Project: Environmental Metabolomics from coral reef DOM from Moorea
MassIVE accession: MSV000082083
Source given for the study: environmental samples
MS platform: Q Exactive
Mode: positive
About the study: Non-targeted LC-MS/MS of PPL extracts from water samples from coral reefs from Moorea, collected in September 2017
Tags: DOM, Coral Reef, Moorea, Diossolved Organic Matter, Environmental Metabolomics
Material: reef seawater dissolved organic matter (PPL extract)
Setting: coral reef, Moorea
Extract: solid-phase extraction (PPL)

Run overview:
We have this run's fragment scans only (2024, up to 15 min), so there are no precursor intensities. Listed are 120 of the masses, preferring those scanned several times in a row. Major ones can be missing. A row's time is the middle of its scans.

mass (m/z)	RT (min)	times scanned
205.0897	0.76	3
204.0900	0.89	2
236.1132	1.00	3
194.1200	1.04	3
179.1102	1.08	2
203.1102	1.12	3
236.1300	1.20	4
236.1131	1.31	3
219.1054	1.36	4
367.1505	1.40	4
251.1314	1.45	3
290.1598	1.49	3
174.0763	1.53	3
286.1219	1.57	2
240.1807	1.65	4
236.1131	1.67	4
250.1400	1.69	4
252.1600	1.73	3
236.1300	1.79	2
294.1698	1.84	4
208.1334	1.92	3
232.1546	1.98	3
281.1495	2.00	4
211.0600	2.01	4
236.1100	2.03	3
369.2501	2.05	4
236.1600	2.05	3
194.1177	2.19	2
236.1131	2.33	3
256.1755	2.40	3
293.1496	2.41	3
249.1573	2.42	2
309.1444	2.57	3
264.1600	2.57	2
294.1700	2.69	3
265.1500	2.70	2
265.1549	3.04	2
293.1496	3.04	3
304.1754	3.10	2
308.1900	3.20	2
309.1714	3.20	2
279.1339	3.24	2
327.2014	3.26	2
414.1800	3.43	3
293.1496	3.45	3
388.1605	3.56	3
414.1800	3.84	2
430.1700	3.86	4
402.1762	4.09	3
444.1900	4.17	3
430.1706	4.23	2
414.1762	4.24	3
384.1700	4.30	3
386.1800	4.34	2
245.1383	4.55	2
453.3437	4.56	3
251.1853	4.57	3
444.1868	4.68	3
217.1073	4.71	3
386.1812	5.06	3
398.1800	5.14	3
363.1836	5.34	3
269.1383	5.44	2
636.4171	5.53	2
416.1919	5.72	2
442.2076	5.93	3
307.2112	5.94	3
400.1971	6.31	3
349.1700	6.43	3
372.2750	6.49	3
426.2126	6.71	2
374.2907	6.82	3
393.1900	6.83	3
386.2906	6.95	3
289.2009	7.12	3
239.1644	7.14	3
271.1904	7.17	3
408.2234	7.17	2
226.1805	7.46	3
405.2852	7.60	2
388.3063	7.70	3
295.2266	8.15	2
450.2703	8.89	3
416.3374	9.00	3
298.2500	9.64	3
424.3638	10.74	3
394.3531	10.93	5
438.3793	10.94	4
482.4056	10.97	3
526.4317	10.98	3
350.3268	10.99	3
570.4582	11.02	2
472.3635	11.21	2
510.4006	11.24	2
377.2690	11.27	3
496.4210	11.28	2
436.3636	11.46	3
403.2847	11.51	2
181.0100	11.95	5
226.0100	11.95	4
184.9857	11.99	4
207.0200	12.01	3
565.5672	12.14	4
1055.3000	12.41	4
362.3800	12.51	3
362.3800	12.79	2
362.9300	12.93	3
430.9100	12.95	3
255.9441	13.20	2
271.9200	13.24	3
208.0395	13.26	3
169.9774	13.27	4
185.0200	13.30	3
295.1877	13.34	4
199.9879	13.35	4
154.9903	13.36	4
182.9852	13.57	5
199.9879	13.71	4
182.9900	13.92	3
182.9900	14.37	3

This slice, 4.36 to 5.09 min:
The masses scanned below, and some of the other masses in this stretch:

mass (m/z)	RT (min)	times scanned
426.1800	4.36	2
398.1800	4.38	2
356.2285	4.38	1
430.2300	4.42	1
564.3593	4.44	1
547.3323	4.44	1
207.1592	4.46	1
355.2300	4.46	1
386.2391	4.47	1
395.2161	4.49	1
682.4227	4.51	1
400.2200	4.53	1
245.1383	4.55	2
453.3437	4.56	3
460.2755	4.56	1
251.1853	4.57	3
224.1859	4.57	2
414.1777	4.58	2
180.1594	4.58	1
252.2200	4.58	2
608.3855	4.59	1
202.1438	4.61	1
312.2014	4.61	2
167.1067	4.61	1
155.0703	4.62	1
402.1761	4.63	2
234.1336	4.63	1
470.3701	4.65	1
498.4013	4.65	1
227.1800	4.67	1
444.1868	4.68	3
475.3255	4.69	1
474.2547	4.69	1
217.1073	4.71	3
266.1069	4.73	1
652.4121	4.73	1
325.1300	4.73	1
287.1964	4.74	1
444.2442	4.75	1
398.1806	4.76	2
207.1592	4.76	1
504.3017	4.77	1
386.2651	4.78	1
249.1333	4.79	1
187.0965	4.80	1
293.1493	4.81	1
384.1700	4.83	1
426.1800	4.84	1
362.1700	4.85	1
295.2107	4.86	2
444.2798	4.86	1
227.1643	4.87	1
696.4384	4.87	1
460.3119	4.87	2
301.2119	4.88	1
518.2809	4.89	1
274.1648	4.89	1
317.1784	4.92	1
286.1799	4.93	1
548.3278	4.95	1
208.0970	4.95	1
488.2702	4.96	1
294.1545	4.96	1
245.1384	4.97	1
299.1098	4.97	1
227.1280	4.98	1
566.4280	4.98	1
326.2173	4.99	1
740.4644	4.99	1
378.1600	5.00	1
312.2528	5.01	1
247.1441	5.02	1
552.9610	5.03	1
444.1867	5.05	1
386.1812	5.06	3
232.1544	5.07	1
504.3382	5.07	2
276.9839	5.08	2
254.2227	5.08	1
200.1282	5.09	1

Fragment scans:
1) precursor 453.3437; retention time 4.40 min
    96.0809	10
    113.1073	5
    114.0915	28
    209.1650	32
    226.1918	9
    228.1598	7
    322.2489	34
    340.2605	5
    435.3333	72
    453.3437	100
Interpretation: Composition C24H45N4O4+; not identified further.
Peak assignments: m/z 453.3437 C24H45N4O4+ precursor; m/z 435.3333 C24H43N4O3+ (loss of H2O); m/z 340.2605 C18H34N3O3+; m/z 322.2489 C18H32N3O2+; m/z 228.1598 C12H22NO3+; m/z 226.1918 C12H24N3O+; m/z 209.1650 C12H21N2O+; m/z 114.0915 C6H12NO+; m/z 113.1073 C6H13N2+; m/z 96.0809 C6H10N+

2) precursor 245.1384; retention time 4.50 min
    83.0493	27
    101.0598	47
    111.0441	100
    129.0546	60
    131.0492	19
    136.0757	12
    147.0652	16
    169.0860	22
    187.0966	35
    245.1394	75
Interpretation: Composition C12H21O5+; not identified further.
Peak assignments: m/z 245.1394 C12H21O5+ precursor; m/z 187.0966 C9H15O4+ (loss of C3H6O); m/z 169.0860 C9H13O3+ (loss of C3H8O2); m/z 147.0652 C6H11O4+ (loss of C6H10O); m/z 131.0492 C9H7O+; m/z 129.0546 C6H9O3+; m/z 111.0441 C6H7O2+; m/z 101.0598 C5H9O2+; m/z 83.0493 C5H7O+

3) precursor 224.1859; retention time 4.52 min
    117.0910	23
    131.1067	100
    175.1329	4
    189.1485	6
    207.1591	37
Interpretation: Likely formula C10H22O4 ([M+NH4]+, ion C10H26NO4+).
Candidates for C10H22O4 [M+NH4]+, with the chance of each: COCC(C)OCC(C)OCC(C)O 0.08; 3-[3-(3-methoxypropoxy)propoxy]propan-1-ol, COCCCOCCCOCCCO 0.07; 1-[1-(2-methoxypropoxy)propan-2-yloxy]propan-2-ol, COC(C)COCC(C)OCC(C)O 0.07; 1-[2-(2-methoxypropoxy)propoxy]propan-2-ol, COC(C)COC(C)COCC(C)O 0.03; none of these 0.75
Peak assignments: m/z 207.1591 C10H23O4+ (loss of NH3); m/z 189.1485 C10H21O3+ (loss of H2O + NH3); m/z 175.1329 C9H19O3+; m/z 131.1067 C7H15O2+; m/z 117.0910 C6H13O2+

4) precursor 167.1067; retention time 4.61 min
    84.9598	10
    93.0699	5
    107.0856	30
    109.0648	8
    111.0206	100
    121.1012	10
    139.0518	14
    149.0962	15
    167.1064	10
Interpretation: Composition C10H15O2+; not identified further. Possibly formed in the source. Much of the strong signal is not assigned to this ion.

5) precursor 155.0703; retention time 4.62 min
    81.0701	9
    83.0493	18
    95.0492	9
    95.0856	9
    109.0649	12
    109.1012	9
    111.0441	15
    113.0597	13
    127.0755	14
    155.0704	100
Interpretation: Composition C8H11O3+; not identified further. Possibly formed in the source.
Peak assignments: m/z 155.0704 C8H11O3+ precursor; m/z 127.0755 C7H11O2+ (loss of CO); m/z 113.0597 C6H9O2+ (loss of C2H2O); m/z 111.0441 C6H7O2+ (loss of C2H4O); m/z 109.0649 C7H9O+ (loss of CH2O2); m/z 95.0492 C6H7O+ (loss of C2H4O2); m/z 83.0493 C5H7O+ (loss of C3H4O2); m/z 81.0701 C6H9+ (loss of C2H2O3)

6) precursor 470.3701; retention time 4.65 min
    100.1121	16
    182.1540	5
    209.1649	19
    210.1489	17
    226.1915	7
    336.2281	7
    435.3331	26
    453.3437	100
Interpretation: [M+NH4]+ of C24H44N4O4; best candidate, uncertain: O=C1CCCCC(=O)NCCCCCCNC(=O)CCCCC(=O)NCCCCCCN1. Likely class: Lactams.
Candidates for C24H44N4O4 [M+NH4]+, with the chance of each: O=C1CCCCC(=O)NCCCCCCNC(=O)CCCCC(=O)NCCCCCCN1 0.68; none of these 0.32
Peak assignments: m/z 453.3437 C24H45N4O4+ (loss of NH3); m/z 435.3331 C24H43N4O3+ (loss of H2O + NH3); m/z 226.1915 C12H24N3O+; m/z 210.1489 C12H20NO2+; m/z 209.1649 C12H21N2O+; m/z 182.1540 C11H20NO+; m/z 100.1121 C6H14N+

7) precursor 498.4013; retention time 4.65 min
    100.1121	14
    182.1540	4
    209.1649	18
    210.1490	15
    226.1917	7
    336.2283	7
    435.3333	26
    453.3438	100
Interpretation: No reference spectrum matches. No formula scored well. Losses from the precursor: C2H7N to 453.3438. Fragments with one fitting formula: 100.1121 C6H14N+.

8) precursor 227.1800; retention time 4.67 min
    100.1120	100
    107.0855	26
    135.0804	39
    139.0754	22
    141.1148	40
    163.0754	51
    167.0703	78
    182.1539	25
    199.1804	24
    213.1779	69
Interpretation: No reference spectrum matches. No formula scored well. Fragments with one fitting formula: 107.0855 C8H11+.

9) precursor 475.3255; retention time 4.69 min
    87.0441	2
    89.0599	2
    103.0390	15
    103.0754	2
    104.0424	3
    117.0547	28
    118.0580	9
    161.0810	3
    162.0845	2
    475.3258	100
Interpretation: Comes out with scan 6, and the two masses fit one molecule, C24H44N4O4, as [M+NH4]+ there and [M+Na]+ here. That would make the ion C24H44N4NaO4+.
Peak assignments: m/z 475.3258 C24H44N4NaO4+ precursor; m/z 161.0810 C7H13O4+; m/z 117.0547 C5H9O3+; m/z 103.0754 C5H11O2+; m/z 103.0390 C4H7O3+; m/z 87.0441 C4H7O2+

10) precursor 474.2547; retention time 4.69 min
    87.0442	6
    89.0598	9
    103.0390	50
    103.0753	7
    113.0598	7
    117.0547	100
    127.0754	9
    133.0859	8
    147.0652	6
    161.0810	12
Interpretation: [M+NH4]+ of C19H36O12, probably COC(=O)COCCOCCOCCOCCOCCOCCOCCOCC(=O)O.
Candidates for C19H36O12 [M+NH4]+, with the chance of each: COC(=O)COCCOCCOCCOCCOCCOCCOCCOCC(=O)O 0.72; none of these 0.28
Peak assignments: m/z 161.0810 C7H13O4+; m/z 147.0652 C6H11O4+; m/z 133.0859 C6H13O3+; m/z 127.0754 C7H11O2+; m/z 117.0547 C5H9O3+; m/z 113.0598 C6H9O2+; m/z 103.0753 C5H11O2+; m/z 103.0390 C4H7O3+; m/z 89.0598 C4H9O2+; m/z 87.0442 C4H7O2+

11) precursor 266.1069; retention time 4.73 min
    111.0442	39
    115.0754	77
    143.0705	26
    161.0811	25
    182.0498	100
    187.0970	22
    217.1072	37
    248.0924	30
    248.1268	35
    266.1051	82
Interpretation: Best ion formula, uncertain: C11H16N5OS+. A better scan would help confirm this.

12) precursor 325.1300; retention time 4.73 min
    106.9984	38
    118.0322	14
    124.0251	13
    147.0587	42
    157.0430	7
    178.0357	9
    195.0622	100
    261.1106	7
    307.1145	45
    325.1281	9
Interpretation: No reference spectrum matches. No formula scored well.

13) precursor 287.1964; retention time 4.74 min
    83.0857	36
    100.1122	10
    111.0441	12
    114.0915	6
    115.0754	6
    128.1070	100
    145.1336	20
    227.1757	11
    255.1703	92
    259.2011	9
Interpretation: Composition C14H27N2O4+; not identified further.
Peak assignments: m/z 259.2011 C13H27N2O3+ (loss of CO); m/z 255.1703 C13H23N2O3+ (loss of CH4O); m/z 227.1757 C12H23N2O2+ (loss of C2H4O2); m/z 145.1336 C7H17N2O+; m/z 128.1070 C7H14NO+; m/z 115.0754 C6H11O2+; m/z 114.0915 C6H12NO+; m/z 111.0441 C6H7O2+; m/z 100.1122 C6H14N+; m/z 83.0857 C6H11+

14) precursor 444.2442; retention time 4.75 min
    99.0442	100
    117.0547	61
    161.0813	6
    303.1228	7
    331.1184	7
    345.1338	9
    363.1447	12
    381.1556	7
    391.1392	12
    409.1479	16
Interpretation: [M+NH4]+ of C18H34O11; a weak lead is O=C(O)CCOCCOCCOCCOCCOCCOCCOCCC(=O)O or something close to it.
Candidates for C18H34O11 [M+NH4]+, with the chance of each: O=C(O)CCOCCOCCOCCOCCOCCOCCOCCC(=O)O 0.27; none of these 0.73
Peak assignments: m/z 161.0813 C7H13O4+; m/z 117.0547 C5H9O3+; m/z 99.0442 C5H7O2+

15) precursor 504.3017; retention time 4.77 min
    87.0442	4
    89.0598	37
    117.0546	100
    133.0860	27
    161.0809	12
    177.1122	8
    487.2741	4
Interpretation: [M+NH4]+ of C21H42O12, probably COC(=O)COCCOCCOCCOCCOCCOCCOCCOCCOCCO.
Candidates for C21H42O12 [M+NH4]+, with the chance of each: COC(=O)COCCOCCOCCOCCOCCOCCOCCOCCOCCO 0.78; none of these 0.22
Peak assignments: m/z 487.2741 C21H43O12+ (loss of NH3); m/z 177.1122 C8H17O4+; m/z 161.0809 C7H13O4+; m/z 133.0860 C6H13O3+; m/z 117.0546 C5H9O3+; m/z 89.0598 C4H9O2+; m/z 87.0442 C4H7O2+

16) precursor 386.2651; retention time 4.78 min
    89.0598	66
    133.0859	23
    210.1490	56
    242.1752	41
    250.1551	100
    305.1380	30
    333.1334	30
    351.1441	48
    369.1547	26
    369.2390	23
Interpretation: Composition C19H36N3O5+; not identified further.

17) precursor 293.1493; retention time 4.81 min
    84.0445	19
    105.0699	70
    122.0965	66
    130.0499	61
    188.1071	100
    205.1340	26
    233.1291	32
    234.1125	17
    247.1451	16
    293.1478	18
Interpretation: [M+H]+ of C15H20N2O4, probably 2-acetamido-5-oxo-5-(2-phenylethylamino)pentanoic acid, CC(=O)NC(CCC(=O)NCCc1ccccc1)C(=O)O.
Candidates for C15H20N2O4 [M+H]+, with the chance of each: 2-acetamido-5-oxo-5-(2-phenylethylamino)pentanoic acid, CC(=O)NC(CCC(=O)NCCc1ccccc1)C(=O)O 0.70; none of these 0.30
Peak assignments: m/z 293.1478 C15H21N2O4+ precursor; m/z 247.1451 C14H19N2O2+ (loss of CH2O2); m/z 234.1125 C13H16NO3+ (loss of C2H5NO); m/z 233.1291 C13H17N2O2+ (loss of C2H4O2); m/z 205.1340 C12H17N2O+ (loss of C3H4O3); m/z 188.1071 C12H14NO+; m/z 130.0499 C5H8NO3+; m/z 122.0965 C8H12N+; m/z 105.0699 C8H9+; m/z 84.0445 C4H6NO+

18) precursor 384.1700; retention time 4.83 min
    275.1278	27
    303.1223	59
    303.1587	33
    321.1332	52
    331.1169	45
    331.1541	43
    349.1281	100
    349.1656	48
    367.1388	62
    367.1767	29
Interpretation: Likely metal adduct ion.

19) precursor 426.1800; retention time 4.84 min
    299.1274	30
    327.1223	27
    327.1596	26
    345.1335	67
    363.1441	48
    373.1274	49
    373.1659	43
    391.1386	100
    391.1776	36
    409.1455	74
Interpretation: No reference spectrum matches. No formula scored well.

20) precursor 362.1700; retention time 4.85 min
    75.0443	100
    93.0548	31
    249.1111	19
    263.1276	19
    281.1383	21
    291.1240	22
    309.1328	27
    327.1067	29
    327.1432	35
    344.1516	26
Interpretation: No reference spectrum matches. No formula scored well. Fragments with one fitting formula: 93.0548 C3H9O3+, 75.0443 C3H7O2+.

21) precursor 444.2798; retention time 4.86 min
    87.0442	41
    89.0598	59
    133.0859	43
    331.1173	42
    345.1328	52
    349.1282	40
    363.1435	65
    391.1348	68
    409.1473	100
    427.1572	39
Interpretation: Likely formula C19H38O10 ([M+NH4]+, ion C19H42NO10+). Much of the strong signal is not assigned to this ion.

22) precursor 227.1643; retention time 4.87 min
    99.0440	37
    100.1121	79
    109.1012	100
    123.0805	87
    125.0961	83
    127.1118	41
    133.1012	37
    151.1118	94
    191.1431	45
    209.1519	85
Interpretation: Likely formula C13H22O3 ([M+H]+, ion C13H23O3+).
Candidates for C13H22O3 [M+H]+, with the chance of each: 6,6-dimethyl-2,5,10-undecanetrione, CC(=O)CCCC(C)(C)C(=O)CCC(C)=O 0.19; none of these 0.81
Peak assignments: m/z 191.1431 C13H19O+ (loss of 2 H2O); m/z 151.1118 C10H15O+ (loss of C3H8O2); m/z 133.1012 C10H13+; m/z 127.1118 C8H15O+; m/z 125.0961 C8H13O+; m/z 123.0805 C8H11O+; m/z 109.1012 C8H13+; m/z 99.0440 C5H7O2+

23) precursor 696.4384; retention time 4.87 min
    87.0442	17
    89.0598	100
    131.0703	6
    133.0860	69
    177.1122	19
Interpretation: [M+NH4]+ of C30H62O16, probably HO-PEG15-OH, OCCOCCOCCOCCOCCOCCOCCOCCOCCOCCOCCOCCOCCOCCOCCO. Likely class: Organooxygen compounds.
Candidates for C30H62O16 [M+NH4]+, with the chance of each: HO-PEG15-OH, OCCOCCOCCOCCOCCOCCOCCOCCOCCOCCOCCOCCOCCOCCOCCO 0.89; none of these 0.11
Peak assignments: m/z 177.1122 C8H17O4+; m/z 133.0860 C6H13O3+; m/z 131.0703 C6H11O3+; m/z 89.0598 C4H9O2+; m/z 87.0442 C4H7O2+

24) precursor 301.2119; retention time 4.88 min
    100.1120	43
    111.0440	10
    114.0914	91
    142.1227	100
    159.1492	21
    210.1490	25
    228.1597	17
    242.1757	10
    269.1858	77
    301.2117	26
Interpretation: Likely formula C15H28N2O4 ([M+H]+, ion C15H29N2O4+).
Peak assignments: m/z 301.2117 C15H29N2O4+ precursor; m/z 269.1858 C14H25N2O3+ (loss of CH4O); m/z 242.1757 C13H24NO3+ (loss of C2H5NO); m/z 228.1597 C12H22NO3+ (loss of C3H7NO); m/z 210.1490 C12H20NO2+ (loss of C3H9NO2); m/z 159.1492 C8H19N2O+; m/z 142.1227 C8H16NO+; m/z 114.0914 C6H12NO+; m/z 111.0440 C6H7O2+; m/z 100.1120 C6H14N+

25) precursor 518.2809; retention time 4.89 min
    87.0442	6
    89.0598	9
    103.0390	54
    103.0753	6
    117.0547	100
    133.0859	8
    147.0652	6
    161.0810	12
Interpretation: [M+NH4]+ of C21H40O13; best candidate, uncertain: COC(=O)COCCOCCOCCOCCOCCOCCOCCOCCOCC(=O)O.
Candidates for C21H40O13 [M+NH4]+, with the chance of each: COC(=O)COCCOCCOCCOCCOCCOCCOCCOCCOCC(=O)O 0.67; none of these 0.33
Peak assignments: m/z 161.0810 C7H13O4+; m/z 147.0652 C6H11O4+; m/z 133.0859 C6H13O3+; m/z 117.0547 C5H9O3+; m/z 103.0753 C5H11O2+; m/z 103.0390 C4H7O3+; m/z 89.0598 C4H9O2+; m/z 87.0442 C4H7O2+

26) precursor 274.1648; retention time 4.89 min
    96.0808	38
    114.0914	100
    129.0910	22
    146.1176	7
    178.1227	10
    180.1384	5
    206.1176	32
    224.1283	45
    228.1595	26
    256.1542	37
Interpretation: [M+H]+ of C13H23NO5; best candidate, uncertain: 6-[(6-methoxy-6-oxohexyl)amino]-6-oxohexanoic acid, COC(=O)CCCCCNC(=O)CCCCC(=O)O.
Candidates for C13H23NO5 [M+H]+, with the chance of each: 6-[(6-methoxy-6-oxohexyl)amino]-6-oxohexanoic acid, COC(=O)CCCCCNC(=O)CCCCC(=O)O 0.67; none of these 0.33
Peak assignments: m/z 256.1542 C13H22NO4+ (loss of H2O); m/z 228.1595 C12H22NO3+ (loss of CH2O2); m/z 224.1283 C12H18NO3+; m/z 206.1176 C12H16NO2+; m/z 180.1384 C11H18NO+ (loss of C2H6O4); m/z 178.1227 C11H16NO+; m/z 146.1176 C7H16NO2+; m/z 129.0910 C7H13O2+; m/z 114.0914 C6H12NO+; m/z 96.0808 C6H10N+

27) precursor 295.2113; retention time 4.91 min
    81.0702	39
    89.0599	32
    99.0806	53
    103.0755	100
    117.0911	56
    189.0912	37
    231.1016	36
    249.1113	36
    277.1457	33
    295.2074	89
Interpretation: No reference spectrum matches. Tentative formulas, best first: C14H31O6+, score 0.16. Fragments with one fitting formula: 117.0911 C6H13O2+, 103.0755 C5H11O2+, 89.0599 C4H9O2+, 81.0702 C6H9+.

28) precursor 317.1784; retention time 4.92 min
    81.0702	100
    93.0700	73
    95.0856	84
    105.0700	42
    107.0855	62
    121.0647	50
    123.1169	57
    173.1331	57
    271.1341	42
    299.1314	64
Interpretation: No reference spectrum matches. Tentative formulas, best first: C16H29O4S+, score 0.23. Fragments with one fitting formula: 173.1331 C13H17+, 123.1169 C9H15+, 107.0855 C8H11+, 105.0700 C8H9+, 95.0856 C7H11+, 93.0700 C7H9+, 81.0702 C6H9+.

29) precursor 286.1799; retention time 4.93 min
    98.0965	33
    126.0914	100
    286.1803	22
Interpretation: Composition C18H24NO2+; not identified further.
Peak assignments: m/z 286.1803 C18H24NO2+ precursor; m/z 126.0914 C7H12NO+; m/z 98.0965 C6H12N+

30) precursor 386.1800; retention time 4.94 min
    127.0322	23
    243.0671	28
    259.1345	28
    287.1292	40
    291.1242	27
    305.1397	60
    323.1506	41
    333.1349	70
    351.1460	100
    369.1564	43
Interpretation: Likely formula C18H24O8 ([M+NH4]+, ion C18H28NO8+).

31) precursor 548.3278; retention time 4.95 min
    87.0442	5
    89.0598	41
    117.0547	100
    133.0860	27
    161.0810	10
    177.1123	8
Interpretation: [M+NH4]+ of C23H46O13, probably COC(=O)COCCOCCOCCOCCOCCOCCOCCOCCOCCOCCO.
Candidates for C23H46O13 [M+NH4]+, with the chance of each: COC(=O)COCCOCCOCCOCCOCCOCCOCCOCCOCCOCCO 0.73; O=C(O)CCOCCOCCOCCOCCOCCOCCOCCOCCOCCOCCO 0.04; none of these 0.23
Peak assignments: m/z 177.1123 C8H17O4+; m/z 161.0810 C7H13O4+; m/z 133.0860 C6H13O3+; m/z 117.0547 C5H9O3+; m/z 89.0598 C4H9O2+; m/z 87.0442 C4H7O2+

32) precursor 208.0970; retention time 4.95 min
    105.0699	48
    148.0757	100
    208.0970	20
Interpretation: Likely formula C11H13NO3 ([M+H]+, ion C11H14NO3+).
Candidates for C11H13NO3 [M+H]+, with the chance of each: methyl 2-oxo-2-(2-phenylethylamino)acetate, COC(=O)C(=O)NCCc1ccccc1 0.22; 3-oxo-3-(2-phenylethylamino)propanoic acid, O=C(O)CC(=O)NCCc1ccccc1 (in silico) 0.14; none of these 0.64
Peak assignments: m/z 208.0970 C11H14NO3+ precursor; m/z 148.0757 C9H10NO+ (loss of C2H4O2); m/z 105.0699 C8H9+

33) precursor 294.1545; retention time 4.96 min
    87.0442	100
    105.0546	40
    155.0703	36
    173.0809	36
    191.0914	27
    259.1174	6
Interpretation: [M+NH4]+ of C12H20O7; best candidate, uncertain: 3R-[3R-(3R-Hydroxybutyryloxy)-butyryloxy)buteric acid, CC(O)CC(=O)OC(C)CC(=O)OC(C)CC(=O)O. Likely class: Carboxylic acids and derivatives.
Candidates for C12H20O7 [M+NH4]+, with the chance of each: 3R-[3R-(3R-Hydroxybutyryloxy)-butyryloxy)buteric acid, CC(O)CC(=O)OC(C)CC(=O)OC(C)CC(=O)O 0.70; none of these 0.30
Peak assignments: m/z 259.1174 C12H19O6+ (loss of H2O + NH3); m/z 191.0914 C8H15O5+; m/z 173.0809 C8H13O4+; m/z 155.0703 C8H11O3+; m/z 105.0546 C4H9O3+; m/z 87.0442 C4H7O2+

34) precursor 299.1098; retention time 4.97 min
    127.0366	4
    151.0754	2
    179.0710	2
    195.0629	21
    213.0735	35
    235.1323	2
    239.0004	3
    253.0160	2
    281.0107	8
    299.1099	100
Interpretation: Elutes with scan 33, and together they fit one molecule, C12H20O7, as [M+NH4]+ there and [M+Na]+ here. [M+Na]+ of C12H20O7; a weak lead is 3R-[3R-(3R-Hydroxybutyryloxy)-butyryloxy)buteric acid, CC(O)CC(=O)OC(C)CC(=O)OC(C)CC(=O)O or something close to it.
Candidates for C12H20O7 [M+Na]+, with the chance of each: 3R-[3R-(3R-Hydroxybutyryloxy)-butyryloxy)buteric acid, CC(O)CC(=O)OC(C)CC(=O)OC(C)CC(=O)O 0.22; none of these 0.78
Peak assignments: m/z 299.1099 C12H20NaO7+ precursor; m/z 213.0735 C8H14NaO5+ (loss of C4H6O2); m/z 195.0629 C8H12NaO4+; m/z 179.0710 C10H11O3+; m/z 151.0754 C9H11O2+; m/z 127.0366 C4H8NaO3+

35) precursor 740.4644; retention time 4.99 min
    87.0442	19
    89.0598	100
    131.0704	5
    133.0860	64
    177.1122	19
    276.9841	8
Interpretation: [M+NH4]+ of C32H66O17, probably HO-PEG16-OH, OCCOCCOCCOCCOCCOCCOCCOCCOCCOCCOCCOCCOCCOCCOCCOCCO.
Candidates for C32H66O17 [M+NH4]+, with the chance of each: HO-PEG16-OH, OCCOCCOCCOCCOCCOCCOCCOCCOCCOCCOCCOCCOCCOCCOCCOCCO 0.83; none of these 0.17
Peak assignments: m/z 177.1122 C8H17O4+; m/z 133.0860 C6H13O3+; m/z 131.0704 C6H11O3+; m/z 89.0598 C4H9O2+; m/z 87.0442 C4H7O2+

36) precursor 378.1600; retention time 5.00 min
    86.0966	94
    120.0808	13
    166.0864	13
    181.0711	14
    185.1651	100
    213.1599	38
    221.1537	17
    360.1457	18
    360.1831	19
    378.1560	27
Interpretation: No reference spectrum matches. No formula scored well. Fragments with one fitting formula: 120.0808 C8H10N+, 86.0966 C5H12N+.

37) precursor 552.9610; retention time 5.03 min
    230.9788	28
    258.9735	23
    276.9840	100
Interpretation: Likely inorganic or metal-containing ion.

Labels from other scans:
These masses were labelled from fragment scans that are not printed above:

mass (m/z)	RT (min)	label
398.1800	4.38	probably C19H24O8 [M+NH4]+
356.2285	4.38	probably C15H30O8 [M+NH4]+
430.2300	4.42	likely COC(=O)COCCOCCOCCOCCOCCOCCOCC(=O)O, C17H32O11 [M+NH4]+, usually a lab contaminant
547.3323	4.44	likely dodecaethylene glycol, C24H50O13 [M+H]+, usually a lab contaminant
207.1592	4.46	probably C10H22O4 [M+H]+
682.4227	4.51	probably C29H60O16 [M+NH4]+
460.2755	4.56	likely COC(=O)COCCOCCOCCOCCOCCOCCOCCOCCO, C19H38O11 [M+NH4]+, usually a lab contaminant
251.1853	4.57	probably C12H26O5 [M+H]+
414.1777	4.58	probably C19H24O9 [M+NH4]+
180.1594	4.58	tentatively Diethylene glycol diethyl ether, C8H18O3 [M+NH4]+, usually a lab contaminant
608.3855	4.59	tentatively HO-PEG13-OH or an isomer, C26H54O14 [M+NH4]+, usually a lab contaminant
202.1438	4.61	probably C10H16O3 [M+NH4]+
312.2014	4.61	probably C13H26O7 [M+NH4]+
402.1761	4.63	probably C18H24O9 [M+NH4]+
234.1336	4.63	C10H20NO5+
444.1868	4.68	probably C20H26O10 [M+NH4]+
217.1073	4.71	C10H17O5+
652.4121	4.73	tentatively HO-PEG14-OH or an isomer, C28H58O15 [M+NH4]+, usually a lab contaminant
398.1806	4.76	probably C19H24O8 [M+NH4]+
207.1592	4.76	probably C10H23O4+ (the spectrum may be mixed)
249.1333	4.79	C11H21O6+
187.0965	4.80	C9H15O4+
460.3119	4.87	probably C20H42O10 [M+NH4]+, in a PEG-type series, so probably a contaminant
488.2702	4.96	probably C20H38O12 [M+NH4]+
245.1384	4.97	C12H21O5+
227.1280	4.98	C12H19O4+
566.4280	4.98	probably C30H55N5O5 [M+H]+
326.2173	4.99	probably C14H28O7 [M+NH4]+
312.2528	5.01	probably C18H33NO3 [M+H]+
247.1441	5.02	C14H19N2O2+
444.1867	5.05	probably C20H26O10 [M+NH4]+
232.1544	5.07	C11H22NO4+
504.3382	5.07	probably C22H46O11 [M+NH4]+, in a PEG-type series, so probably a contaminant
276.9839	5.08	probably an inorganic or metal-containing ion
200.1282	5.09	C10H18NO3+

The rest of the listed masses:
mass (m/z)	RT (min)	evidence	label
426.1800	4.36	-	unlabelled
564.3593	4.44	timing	probably [M+NH4]+ of the molecule that gives 547.3323 (likely dodecaethylene glycol), usually a lab contaminant
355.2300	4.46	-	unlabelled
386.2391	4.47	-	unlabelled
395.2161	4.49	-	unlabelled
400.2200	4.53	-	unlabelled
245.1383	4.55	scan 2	C12H21O5+
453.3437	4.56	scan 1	C24H45N4O4+
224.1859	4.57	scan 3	probably C10H22O4 [M+NH4]+
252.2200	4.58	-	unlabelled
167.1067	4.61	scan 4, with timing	probably [M+H-H2O]+ of the molecule that gives 202.1438 (C10H16O3)
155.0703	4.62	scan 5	C8H11O3+
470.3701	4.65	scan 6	tentatively O=C1CCCCC(=O)NCCCCCCNC(=O)CCCCC(=O)NCCCCCCN1, C24H44N4O4 [M+NH4]+, usually a lab contaminant
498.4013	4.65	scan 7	unlabelled
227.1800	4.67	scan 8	unlabelled
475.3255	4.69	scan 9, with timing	probably [M+Na]+ of the molecule that gives 470.3701 (tentatively O=C1CCCCC(=O)NCCCCCCNC(=O)CCCCC(=O)NCCCCCCN1), usually a lab contaminant
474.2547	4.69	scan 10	likely COC(=O)COCCOCCOCCOCCOCCOCCOCCOCC(=O)O, C19H36O12 [M+NH4]+, usually a lab contaminant
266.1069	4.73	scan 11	tentatively C11H16N5OS+
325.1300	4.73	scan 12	unlabelled
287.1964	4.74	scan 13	C14H27N2O4+
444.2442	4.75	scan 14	tentatively O=C(O)CCOCCOCCOCCOCCOCCOCCOCCC(=O)O or an isomer, C18H34O11 [M+NH4]+, usually a lab contaminant
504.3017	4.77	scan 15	likely COC(=O)COCCOCCOCCOCCOCCOCCOCCOCCOCCO, C21H42O12 [M+NH4]+, usually a lab contaminant
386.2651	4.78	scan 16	probably C19H36N3O5+
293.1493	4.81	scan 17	likely 2-acetamido-5-oxo-5-(2-phenylethylamino)pentanoic acid, C15H20N2O4 [M+H]+
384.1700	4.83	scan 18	probably a metal adduct ion
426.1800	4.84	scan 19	unlabelled
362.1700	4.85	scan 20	unlabelled
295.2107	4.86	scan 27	unlabelled
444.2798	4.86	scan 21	probably C19H38O10 [M+NH4]+ (the spectrum may be mixed)
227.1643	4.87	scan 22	probably C13H22O3 [M+H]+
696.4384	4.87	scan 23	likely HO-PEG15-OH, C30H62O16 [M+NH4]+, usually a lab contaminant
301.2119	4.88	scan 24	probably C15H28N2O4 [M+H]+
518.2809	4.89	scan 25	tentatively COC(=O)COCCOCCOCCOCCOCCOCCOCCOCCOCC(=O)O, C21H40O13 [M+NH4]+, usually a lab contaminant
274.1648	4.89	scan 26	tentatively 6-[(6-methoxy-6-oxohexyl)amino]-6-oxohexanoic acid, C13H23NO5 [M+H]+, usually a lab contaminant
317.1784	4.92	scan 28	unlabelled
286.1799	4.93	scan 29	C18H24NO2+
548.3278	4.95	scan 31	likely COC(=O)COCCOCCOCCOCCOCCOCCOCCOCCOCCOCCO, C23H46O13 [M+NH4]+, usually a lab contaminant
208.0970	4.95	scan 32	probably C11H13NO3 [M+H]+
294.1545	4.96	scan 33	tentatively 3R-[3R-(3R-Hydroxybutyryloxy)-butyryloxy)buteric acid, C12H20O7 [M+NH4]+
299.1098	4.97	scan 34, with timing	probably [M+Na]+ of the molecule that gives 294.1545 (C12H20O7)
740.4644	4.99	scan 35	likely HO-PEG16-OH, C32H66O17 [M+NH4]+, usually a lab contaminant
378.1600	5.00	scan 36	unlabelled
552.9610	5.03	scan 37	probably an inorganic or metal-containing ion
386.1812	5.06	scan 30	probably C18H24O8 [M+NH4]+
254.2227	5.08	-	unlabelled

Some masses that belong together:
- At 4.44 min, 2 masses probably come from one molecule, likely dodecaethylene glycol (C24H50O13), usually a lab contaminant: 547.3323 [M+H]+ and 564.3593 [M+NH4]+.
- At 4.61 min, 2 masses probably come from one molecule, C10H16O3: 202.1438 [M+NH4]+ and 167.1067 [M+H-H2O]+.
- At 4.65 min, 2 masses probably come from one molecule, tentatively O=C1CCCCC(=O)NCCCCCCNC(=O)CCCCC(=O)NCCCCCCN1 (C24H44N4O4), usually a lab contaminant: 470.3701 [M+NH4]+ and 475.3255 [M+Na]+.
- At 4.96 min, 2 masses probably come from one molecule, tentatively 3R-[3R-(3R-Hydroxybutyryloxy)-butyryloxy)buteric acid (C12H20O7): 294.1545 [M+NH4]+ and 299.1098 [M+Na]+.